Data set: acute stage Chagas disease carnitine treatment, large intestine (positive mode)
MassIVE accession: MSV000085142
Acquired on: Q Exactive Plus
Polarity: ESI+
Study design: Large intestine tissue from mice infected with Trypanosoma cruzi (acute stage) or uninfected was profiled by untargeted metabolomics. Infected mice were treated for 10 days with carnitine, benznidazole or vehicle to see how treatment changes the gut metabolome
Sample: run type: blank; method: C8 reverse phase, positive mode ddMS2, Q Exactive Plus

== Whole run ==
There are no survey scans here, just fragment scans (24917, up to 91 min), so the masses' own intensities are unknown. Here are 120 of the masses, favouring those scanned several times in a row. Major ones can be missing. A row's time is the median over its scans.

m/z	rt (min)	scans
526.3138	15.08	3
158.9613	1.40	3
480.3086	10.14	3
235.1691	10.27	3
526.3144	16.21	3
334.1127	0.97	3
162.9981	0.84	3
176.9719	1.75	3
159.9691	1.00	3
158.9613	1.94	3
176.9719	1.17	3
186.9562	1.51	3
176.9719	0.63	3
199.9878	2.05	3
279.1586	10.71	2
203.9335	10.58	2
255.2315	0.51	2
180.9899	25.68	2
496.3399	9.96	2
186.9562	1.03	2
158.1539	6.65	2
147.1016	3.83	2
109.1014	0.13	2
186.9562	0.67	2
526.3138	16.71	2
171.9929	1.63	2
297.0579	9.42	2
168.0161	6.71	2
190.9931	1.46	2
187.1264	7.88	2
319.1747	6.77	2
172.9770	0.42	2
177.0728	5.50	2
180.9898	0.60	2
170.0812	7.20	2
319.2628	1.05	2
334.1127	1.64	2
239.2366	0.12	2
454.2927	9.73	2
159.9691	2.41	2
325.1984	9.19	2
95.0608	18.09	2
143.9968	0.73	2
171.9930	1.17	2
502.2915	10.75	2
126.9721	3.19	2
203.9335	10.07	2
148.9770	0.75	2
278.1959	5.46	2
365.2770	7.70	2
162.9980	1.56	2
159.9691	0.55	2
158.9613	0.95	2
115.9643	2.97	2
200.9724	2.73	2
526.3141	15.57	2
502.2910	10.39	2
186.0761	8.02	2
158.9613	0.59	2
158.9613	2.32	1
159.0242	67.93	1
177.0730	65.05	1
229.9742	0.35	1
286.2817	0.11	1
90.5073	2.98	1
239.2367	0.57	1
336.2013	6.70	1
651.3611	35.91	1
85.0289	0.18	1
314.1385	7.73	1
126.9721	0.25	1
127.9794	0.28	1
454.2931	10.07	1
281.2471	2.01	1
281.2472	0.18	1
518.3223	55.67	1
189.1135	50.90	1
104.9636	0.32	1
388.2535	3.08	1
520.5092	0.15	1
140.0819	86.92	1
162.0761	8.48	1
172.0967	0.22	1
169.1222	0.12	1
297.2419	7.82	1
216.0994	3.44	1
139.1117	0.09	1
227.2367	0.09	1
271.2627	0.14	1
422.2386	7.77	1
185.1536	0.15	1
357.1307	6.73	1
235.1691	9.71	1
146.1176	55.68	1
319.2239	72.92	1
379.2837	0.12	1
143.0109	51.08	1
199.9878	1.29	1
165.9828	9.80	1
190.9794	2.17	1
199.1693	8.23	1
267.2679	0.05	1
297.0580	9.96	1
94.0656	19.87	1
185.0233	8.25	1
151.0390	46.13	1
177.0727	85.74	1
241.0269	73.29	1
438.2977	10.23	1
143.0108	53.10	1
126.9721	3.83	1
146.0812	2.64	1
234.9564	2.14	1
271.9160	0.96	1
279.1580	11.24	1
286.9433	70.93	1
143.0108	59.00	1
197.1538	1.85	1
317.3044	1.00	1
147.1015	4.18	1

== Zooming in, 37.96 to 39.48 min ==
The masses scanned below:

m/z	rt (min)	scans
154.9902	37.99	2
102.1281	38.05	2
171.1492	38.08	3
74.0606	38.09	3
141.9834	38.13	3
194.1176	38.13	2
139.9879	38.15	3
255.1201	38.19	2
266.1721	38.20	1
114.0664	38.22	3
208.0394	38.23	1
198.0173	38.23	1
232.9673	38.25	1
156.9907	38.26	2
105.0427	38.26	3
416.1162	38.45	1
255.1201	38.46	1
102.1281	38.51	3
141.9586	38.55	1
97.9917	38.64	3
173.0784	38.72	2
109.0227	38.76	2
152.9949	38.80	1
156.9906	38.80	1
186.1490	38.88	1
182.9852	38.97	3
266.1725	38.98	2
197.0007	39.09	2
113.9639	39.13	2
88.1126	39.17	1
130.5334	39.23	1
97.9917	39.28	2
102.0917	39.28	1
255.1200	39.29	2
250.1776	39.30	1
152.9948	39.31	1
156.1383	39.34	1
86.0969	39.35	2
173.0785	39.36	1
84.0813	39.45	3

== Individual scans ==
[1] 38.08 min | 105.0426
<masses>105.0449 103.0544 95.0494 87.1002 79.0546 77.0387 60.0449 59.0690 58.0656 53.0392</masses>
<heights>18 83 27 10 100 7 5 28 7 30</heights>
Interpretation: Fragments with one fitting formula: 60.0449 C2H6NO+. Formula: undetermined. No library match.

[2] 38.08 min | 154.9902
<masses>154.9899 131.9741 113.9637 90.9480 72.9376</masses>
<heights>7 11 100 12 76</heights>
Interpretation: Likely inorganic or metal-containing ion. Estimated probability 0.80.

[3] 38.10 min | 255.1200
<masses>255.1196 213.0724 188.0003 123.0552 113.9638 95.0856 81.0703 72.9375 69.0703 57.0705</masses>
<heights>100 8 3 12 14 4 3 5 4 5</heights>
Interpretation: Mass differences fit C3H6 to 213.0724. Fragments with one fitting formula: 123.0552 C6H7N2O+, 95.0856 C7H11+, 81.0703 C6H9+, 69.0703 C5H9+. Formula: undetermined. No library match.

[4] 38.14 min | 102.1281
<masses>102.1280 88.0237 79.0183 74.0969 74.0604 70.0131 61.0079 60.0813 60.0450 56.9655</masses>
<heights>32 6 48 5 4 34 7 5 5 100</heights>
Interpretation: Fragments with one fitting formula: 74.0969 C4H12N+. Formula: undetermined. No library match.

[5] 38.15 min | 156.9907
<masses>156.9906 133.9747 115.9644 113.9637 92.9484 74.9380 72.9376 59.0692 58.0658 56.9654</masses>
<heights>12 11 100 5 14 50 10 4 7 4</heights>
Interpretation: Likely inorganic or metal-containing ion. Estimated probability 0.80.

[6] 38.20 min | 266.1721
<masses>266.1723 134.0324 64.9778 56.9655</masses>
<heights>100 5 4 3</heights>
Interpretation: The ion is C13H25NNaO3+. Another ion of the same compound would help confirm this.

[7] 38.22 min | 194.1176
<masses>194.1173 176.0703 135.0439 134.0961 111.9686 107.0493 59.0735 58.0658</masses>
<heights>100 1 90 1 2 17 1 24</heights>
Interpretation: Tentatively (4-carboxyphenyl)methyl-trimethylazanium, C[N+](C)(C)Cc1ccc(C(=O)O)cc1 (C11H16NO2, [M]+). Estimated probability 0.58.
Assigned peaks:
m/z 58.0658 C3H8N+
m/z 107.0493 C7H7O+
m/z 135.0439 C8H7O2+
m/z 194.1173 C11H16NO2+ precursor
Structure candidates for C11H16NO2 [M]+, most likely first:
0.58 (4-carboxyphenyl)methyl-trimethylazanium, C[N+](C)(C)Cc1ccc(C(=O)O)cc1
0.06 (3-carboxyphenyl)methyl-trimethylazanium, C[N+](C)(C)Cc1cccc(C(=O)O)c1
0.36 none of these

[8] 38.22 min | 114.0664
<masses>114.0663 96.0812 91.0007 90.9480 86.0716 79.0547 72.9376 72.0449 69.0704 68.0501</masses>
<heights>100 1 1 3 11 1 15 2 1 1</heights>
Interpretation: Tentative composition C4H8N3O+.

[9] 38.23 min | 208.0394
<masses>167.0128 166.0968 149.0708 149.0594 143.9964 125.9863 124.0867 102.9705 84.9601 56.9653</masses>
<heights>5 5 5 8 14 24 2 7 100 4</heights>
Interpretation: Likely inorganic or metal-containing ion. Estimated probability 0.80.

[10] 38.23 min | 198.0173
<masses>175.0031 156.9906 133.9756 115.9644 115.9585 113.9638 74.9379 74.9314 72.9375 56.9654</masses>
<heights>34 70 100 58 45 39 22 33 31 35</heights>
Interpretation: Reads as calcium adduct ion (CaC5H11O4Na+). Estimated probability 0.79.

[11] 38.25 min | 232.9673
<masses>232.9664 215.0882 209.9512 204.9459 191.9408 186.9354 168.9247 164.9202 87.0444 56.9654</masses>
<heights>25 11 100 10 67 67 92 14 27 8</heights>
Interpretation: Likely inorganic or metal-containing ion. Estimated probability 0.80.

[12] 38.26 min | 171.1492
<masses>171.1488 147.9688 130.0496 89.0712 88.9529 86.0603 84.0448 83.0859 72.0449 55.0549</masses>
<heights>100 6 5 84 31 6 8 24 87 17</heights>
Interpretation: Tentatively 3-Cyclohexyl-1,1-dimethylurea, CN(C)C(=O)NC1CCCCC1 (C9H18N2O, [M+H]+). Estimated probability 0.56.
Assigned peaks:
m/z 55.0549 C4H7+
m/z 72.0449 C3H6NO+
m/z 83.0859 C6H11+
m/z 84.0448 C4H6NO+
m/z 86.0603 C4H8NO+
m/z 89.0712 C3H9N2O+
m/z 171.1488 C9H19N2O+ precursor
Structure candidates for C9H18N2O [M+H]+, most likely first:
0.56 3-Cyclohexyl-1,1-dimethylurea, CN(C)C(=O)NC1CCCCC1
0.44 none of these

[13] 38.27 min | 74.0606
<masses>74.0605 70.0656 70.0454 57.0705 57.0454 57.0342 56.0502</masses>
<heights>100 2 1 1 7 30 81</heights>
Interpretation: Tentative composition C3H8NO+. Estimated probability 0.83.
Assigned peaks:
m/z 56.0502 C3H6N+
m/z 57.0342 C3H5O+
m/z 74.0605 C3H8NO+ precursor
Structure candidates for C3H7NO [M+H]+, most likely first:
0.09 2-aminoprop-2-en-1-ol, C=C(N)CO
0.08 N-Methylacetamide, CNC(C)=O
0.07 Propanamide, CCC(N)=O
0.06 Aminoacetone, CC(=O)CN
0.06 3-aminoprop-2-en-1-ol, NC=CCO
0.64 none of these

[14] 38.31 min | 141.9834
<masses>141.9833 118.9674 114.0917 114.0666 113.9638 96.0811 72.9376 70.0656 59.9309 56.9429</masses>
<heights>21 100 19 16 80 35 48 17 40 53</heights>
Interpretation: Formula: undetermined. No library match.

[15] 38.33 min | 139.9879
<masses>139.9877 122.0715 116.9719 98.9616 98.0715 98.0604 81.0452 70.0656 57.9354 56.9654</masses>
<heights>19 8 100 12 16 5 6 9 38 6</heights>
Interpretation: Formula: undetermined. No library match.

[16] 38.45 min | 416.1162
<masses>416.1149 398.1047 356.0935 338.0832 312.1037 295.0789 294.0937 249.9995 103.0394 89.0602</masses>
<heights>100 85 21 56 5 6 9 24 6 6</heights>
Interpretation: C15H23NNaO11+; most likely C15H23NO11 as [M+Na]+. No structure assigned.

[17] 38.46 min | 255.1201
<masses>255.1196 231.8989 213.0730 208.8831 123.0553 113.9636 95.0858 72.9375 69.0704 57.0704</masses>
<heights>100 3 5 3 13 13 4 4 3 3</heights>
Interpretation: Tentative composition C11H20NaO5+. The call may need more than this one scan.

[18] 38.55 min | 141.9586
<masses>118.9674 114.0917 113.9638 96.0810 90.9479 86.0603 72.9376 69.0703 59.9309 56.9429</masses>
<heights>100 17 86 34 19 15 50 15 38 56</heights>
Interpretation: Likely inorganic or metal-containing ion. Estimated probability 0.80.

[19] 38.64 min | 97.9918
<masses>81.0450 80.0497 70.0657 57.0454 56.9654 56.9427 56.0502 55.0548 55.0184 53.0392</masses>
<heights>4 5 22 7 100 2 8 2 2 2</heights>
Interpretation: Formula: undetermined. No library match.

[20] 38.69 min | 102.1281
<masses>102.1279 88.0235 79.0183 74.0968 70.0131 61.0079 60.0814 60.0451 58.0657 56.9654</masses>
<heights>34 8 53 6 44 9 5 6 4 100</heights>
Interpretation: Fragments with one fitting formula: 74.0968 C4H12N+. Formula: undetermined. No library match.

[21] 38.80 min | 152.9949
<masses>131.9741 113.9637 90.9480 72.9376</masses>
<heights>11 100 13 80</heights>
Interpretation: Likely inorganic or metal-containing ion. Estimated probability 0.80.

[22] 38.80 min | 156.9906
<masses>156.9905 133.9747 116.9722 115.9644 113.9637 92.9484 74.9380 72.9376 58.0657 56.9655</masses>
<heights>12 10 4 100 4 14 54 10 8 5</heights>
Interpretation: Likely inorganic or metal-containing ion. Estimated probability 0.80.

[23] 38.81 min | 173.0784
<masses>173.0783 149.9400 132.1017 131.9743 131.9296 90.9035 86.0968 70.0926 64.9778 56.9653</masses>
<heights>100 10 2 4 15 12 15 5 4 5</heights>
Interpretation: Formula: undetermined. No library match.

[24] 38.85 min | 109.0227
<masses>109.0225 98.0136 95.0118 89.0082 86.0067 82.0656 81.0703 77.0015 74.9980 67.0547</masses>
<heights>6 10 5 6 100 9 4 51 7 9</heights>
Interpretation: Formula: undetermined. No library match.

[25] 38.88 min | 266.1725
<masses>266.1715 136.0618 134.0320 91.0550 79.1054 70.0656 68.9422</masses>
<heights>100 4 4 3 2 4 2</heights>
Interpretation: The ion is C13H25NNaO3+. Another ion of the same compound would help confirm this.

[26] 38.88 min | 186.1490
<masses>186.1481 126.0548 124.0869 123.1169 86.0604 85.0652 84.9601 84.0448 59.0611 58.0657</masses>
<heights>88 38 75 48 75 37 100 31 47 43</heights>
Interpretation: Tentative composition C10H20NO2+.

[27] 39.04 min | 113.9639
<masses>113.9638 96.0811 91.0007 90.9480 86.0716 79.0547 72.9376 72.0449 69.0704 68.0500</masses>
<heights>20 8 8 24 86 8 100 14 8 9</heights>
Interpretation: Reads as iron adduct ion (FeC2H4NO+). Estimated probability 0.97.

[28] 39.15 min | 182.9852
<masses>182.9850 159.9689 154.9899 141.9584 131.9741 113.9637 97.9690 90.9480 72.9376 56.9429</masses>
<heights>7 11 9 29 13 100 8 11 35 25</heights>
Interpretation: Likely inorganic or metal-containing ion. Estimated probability 0.80.

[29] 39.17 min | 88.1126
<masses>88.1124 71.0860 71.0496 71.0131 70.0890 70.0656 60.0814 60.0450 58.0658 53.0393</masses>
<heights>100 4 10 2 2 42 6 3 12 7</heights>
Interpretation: C5H14N+; most likely C5H13N as [M+H]+. No structure assigned.

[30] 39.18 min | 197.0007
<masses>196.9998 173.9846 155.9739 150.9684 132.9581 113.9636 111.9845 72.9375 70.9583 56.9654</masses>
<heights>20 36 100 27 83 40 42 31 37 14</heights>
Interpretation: Likely inorganic or metal-containing ion. Estimated probability 0.80.

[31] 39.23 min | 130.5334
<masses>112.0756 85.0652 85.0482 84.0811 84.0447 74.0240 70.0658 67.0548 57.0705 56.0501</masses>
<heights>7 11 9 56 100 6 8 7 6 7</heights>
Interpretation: Formula: undetermined. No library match.

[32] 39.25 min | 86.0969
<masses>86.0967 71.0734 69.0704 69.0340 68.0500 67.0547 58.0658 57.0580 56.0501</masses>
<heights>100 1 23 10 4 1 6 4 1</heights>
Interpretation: Mass differences fit NH3 to 69.0704, C2H4 to 58.0658. Fragments with one fitting formula: 69.0704 C5H9+. Formula: undetermined. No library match.

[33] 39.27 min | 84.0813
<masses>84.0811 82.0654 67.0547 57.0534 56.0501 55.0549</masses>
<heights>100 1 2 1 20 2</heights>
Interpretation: Mass differences fit C2H4 to 56.0501. Fragments with one fitting formula: 67.0547 C5H7+. Formula: undetermined. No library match.

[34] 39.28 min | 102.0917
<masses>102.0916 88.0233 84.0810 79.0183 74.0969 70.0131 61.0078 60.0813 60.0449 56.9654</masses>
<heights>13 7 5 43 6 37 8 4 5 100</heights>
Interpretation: The ion is C5H12NO+. Another ion of the same compound would help confirm this. Some main peaks are unassigned, so the spectrum may be mixed.

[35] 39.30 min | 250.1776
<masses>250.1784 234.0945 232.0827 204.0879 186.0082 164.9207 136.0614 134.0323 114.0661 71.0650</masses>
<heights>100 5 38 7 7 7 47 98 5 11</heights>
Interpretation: Fragments with one fitting formula: 136.0614 C5H6N5+. Commonly read as 136.0614 (protonated adenine), though other structures fit. Formula: undetermined. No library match.

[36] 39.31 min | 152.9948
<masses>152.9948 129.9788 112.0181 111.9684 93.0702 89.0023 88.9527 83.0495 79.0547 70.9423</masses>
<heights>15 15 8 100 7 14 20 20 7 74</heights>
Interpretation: Formula: undetermined. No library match.

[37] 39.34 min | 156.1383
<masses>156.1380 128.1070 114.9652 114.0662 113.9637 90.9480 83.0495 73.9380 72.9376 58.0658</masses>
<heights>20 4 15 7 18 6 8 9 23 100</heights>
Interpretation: [M+H]+ of C9H17NO, probably Triacetonamine, CC1(C)CC(=O)CC(C)(C)N1. Estimated probability 0.88.
Assigned peaks:
m/z 58.0658 C3H8N+
m/z 83.0495 C5H7O+
m/z 128.1070 C7H14NO+
m/z 156.1380 C9H18NO+ precursor
Structure candidates for C9H17NO [M+H]+, most likely first:
0.88 Triacetonamine, CC1(C)CC(=O)CC(C)(C)N1
0.12 none of these

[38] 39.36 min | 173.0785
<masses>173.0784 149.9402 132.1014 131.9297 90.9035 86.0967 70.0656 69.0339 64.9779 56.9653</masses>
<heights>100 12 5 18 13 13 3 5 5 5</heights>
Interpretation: Fragments with one fitting formula: 70.0656 C4H8N+. Formula: undetermined. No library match.

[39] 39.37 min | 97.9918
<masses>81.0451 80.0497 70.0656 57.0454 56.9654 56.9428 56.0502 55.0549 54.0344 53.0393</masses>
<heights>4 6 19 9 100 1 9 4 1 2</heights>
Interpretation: Formula: undetermined. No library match.

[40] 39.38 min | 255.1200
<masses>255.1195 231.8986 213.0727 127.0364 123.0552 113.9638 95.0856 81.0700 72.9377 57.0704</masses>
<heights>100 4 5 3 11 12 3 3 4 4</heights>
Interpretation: Mass differences fit C3H6 to 213.0727. Fragments with one fitting formula: 123.0552 C6H7N2O+, 95.0856 C7H11+, 81.0700 C6H9+, 57.0704 C4H9+. Formula: undetermined. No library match.

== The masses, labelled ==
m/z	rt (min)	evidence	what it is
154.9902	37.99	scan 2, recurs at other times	probably an inorganic or metal-containing ion (perhaps background, or a peak's tail)
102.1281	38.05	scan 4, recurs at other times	unlabelled (perhaps background, or a peak's tail)
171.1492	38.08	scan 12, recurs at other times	tentatively 3-Cyclohexyl-1,1-dimethylurea, C9H18N2O [M+H]+ (perhaps background, or a peak's tail)
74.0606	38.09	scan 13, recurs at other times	tentatively C3H8NO+ (perhaps background, or a peak's tail)
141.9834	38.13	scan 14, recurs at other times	unlabelled (perhaps background, or a peak's tail)
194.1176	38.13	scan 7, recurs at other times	tentatively (4-carboxyphenyl)methyl-trimethylazanium, C11H16NO2 [M]+, usually a lab contaminant (perhaps background, or a peak's tail)
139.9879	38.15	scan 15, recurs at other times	unlabelled (perhaps background, or a peak's tail)
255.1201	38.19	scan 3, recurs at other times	unlabelled (perhaps background, or a peak's tail)
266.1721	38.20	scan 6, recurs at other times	probably C13H25NNaO3+ (perhaps background, or a peak's tail)
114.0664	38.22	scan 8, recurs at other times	tentatively C4H8N3O+ (perhaps background, or a peak's tail)
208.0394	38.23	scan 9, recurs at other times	probably an inorganic or metal-containing ion (perhaps background, or a peak's tail)
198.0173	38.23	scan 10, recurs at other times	probably a calcium adduct ion (perhaps background, or a peak's tail)
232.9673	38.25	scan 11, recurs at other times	probably an inorganic or metal-containing ion (perhaps background, or a peak's tail)
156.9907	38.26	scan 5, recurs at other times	probably an inorganic or metal-containing ion (perhaps background, or a peak's tail)
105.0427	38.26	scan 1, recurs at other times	unlabelled (perhaps background, or a peak's tail)
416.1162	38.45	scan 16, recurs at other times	probably C15H23NO11 [M+Na]+ (perhaps background, or a peak's tail)
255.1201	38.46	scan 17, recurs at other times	tentatively C11H20NaO5+ (perhaps background, or a peak's tail)
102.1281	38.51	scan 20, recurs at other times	unlabelled (perhaps background, or a peak's tail)
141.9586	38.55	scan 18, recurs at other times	probably an inorganic or metal-containing ion (perhaps background, or a peak's tail)
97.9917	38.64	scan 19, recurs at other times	unlabelled (perhaps background, or a peak's tail)
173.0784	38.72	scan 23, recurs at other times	unlabelled (perhaps background, or a peak's tail)
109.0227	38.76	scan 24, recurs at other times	unlabelled (perhaps background, or a peak's tail)
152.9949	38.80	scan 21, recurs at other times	probably an inorganic or metal-containing ion (perhaps background, or a peak's tail)
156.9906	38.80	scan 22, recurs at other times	probably an inorganic or metal-containing ion (perhaps background, or a peak's tail)
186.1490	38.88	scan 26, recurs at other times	tentatively C10H20NO2+ (perhaps background, or a peak's tail)
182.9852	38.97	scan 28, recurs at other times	probably an inorganic or metal-containing ion (perhaps background, or a peak's tail)
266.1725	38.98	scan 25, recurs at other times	probably C13H25NNaO3+ (perhaps background, or a peak's tail)
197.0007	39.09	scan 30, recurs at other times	probably an inorganic or metal-containing ion (perhaps background, or a peak's tail)
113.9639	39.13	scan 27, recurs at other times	probably an iron adduct ion (perhaps background, or a peak's tail)
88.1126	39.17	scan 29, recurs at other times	probably C5H13N [M+H]+ (perhaps background, or a peak's tail)
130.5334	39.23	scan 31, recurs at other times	unlabelled (perhaps background, or a peak's tail)
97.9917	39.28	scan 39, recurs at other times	unlabelled (perhaps background, or a peak's tail)
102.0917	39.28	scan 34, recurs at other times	probably C5H12NO+ (the spectrum may be mixed) (perhaps background, or a peak's tail)
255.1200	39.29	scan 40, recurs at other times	unlabelled (perhaps background, or a peak's tail)
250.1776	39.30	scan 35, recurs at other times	unlabelled (perhaps background, or a peak's tail)
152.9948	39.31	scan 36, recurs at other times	unlabelled (perhaps background, or a peak's tail)
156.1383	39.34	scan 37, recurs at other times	likely Triacetonamine, C9H17NO [M+H]+, usually a lab contaminant (perhaps background, or a peak's tail)
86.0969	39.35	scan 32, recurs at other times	unlabelled (perhaps background, or a peak's tail)
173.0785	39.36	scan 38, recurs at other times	unlabelled (perhaps background, or a peak's tail)
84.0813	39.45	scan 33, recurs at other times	unlabelled (perhaps background, or a peak's tail)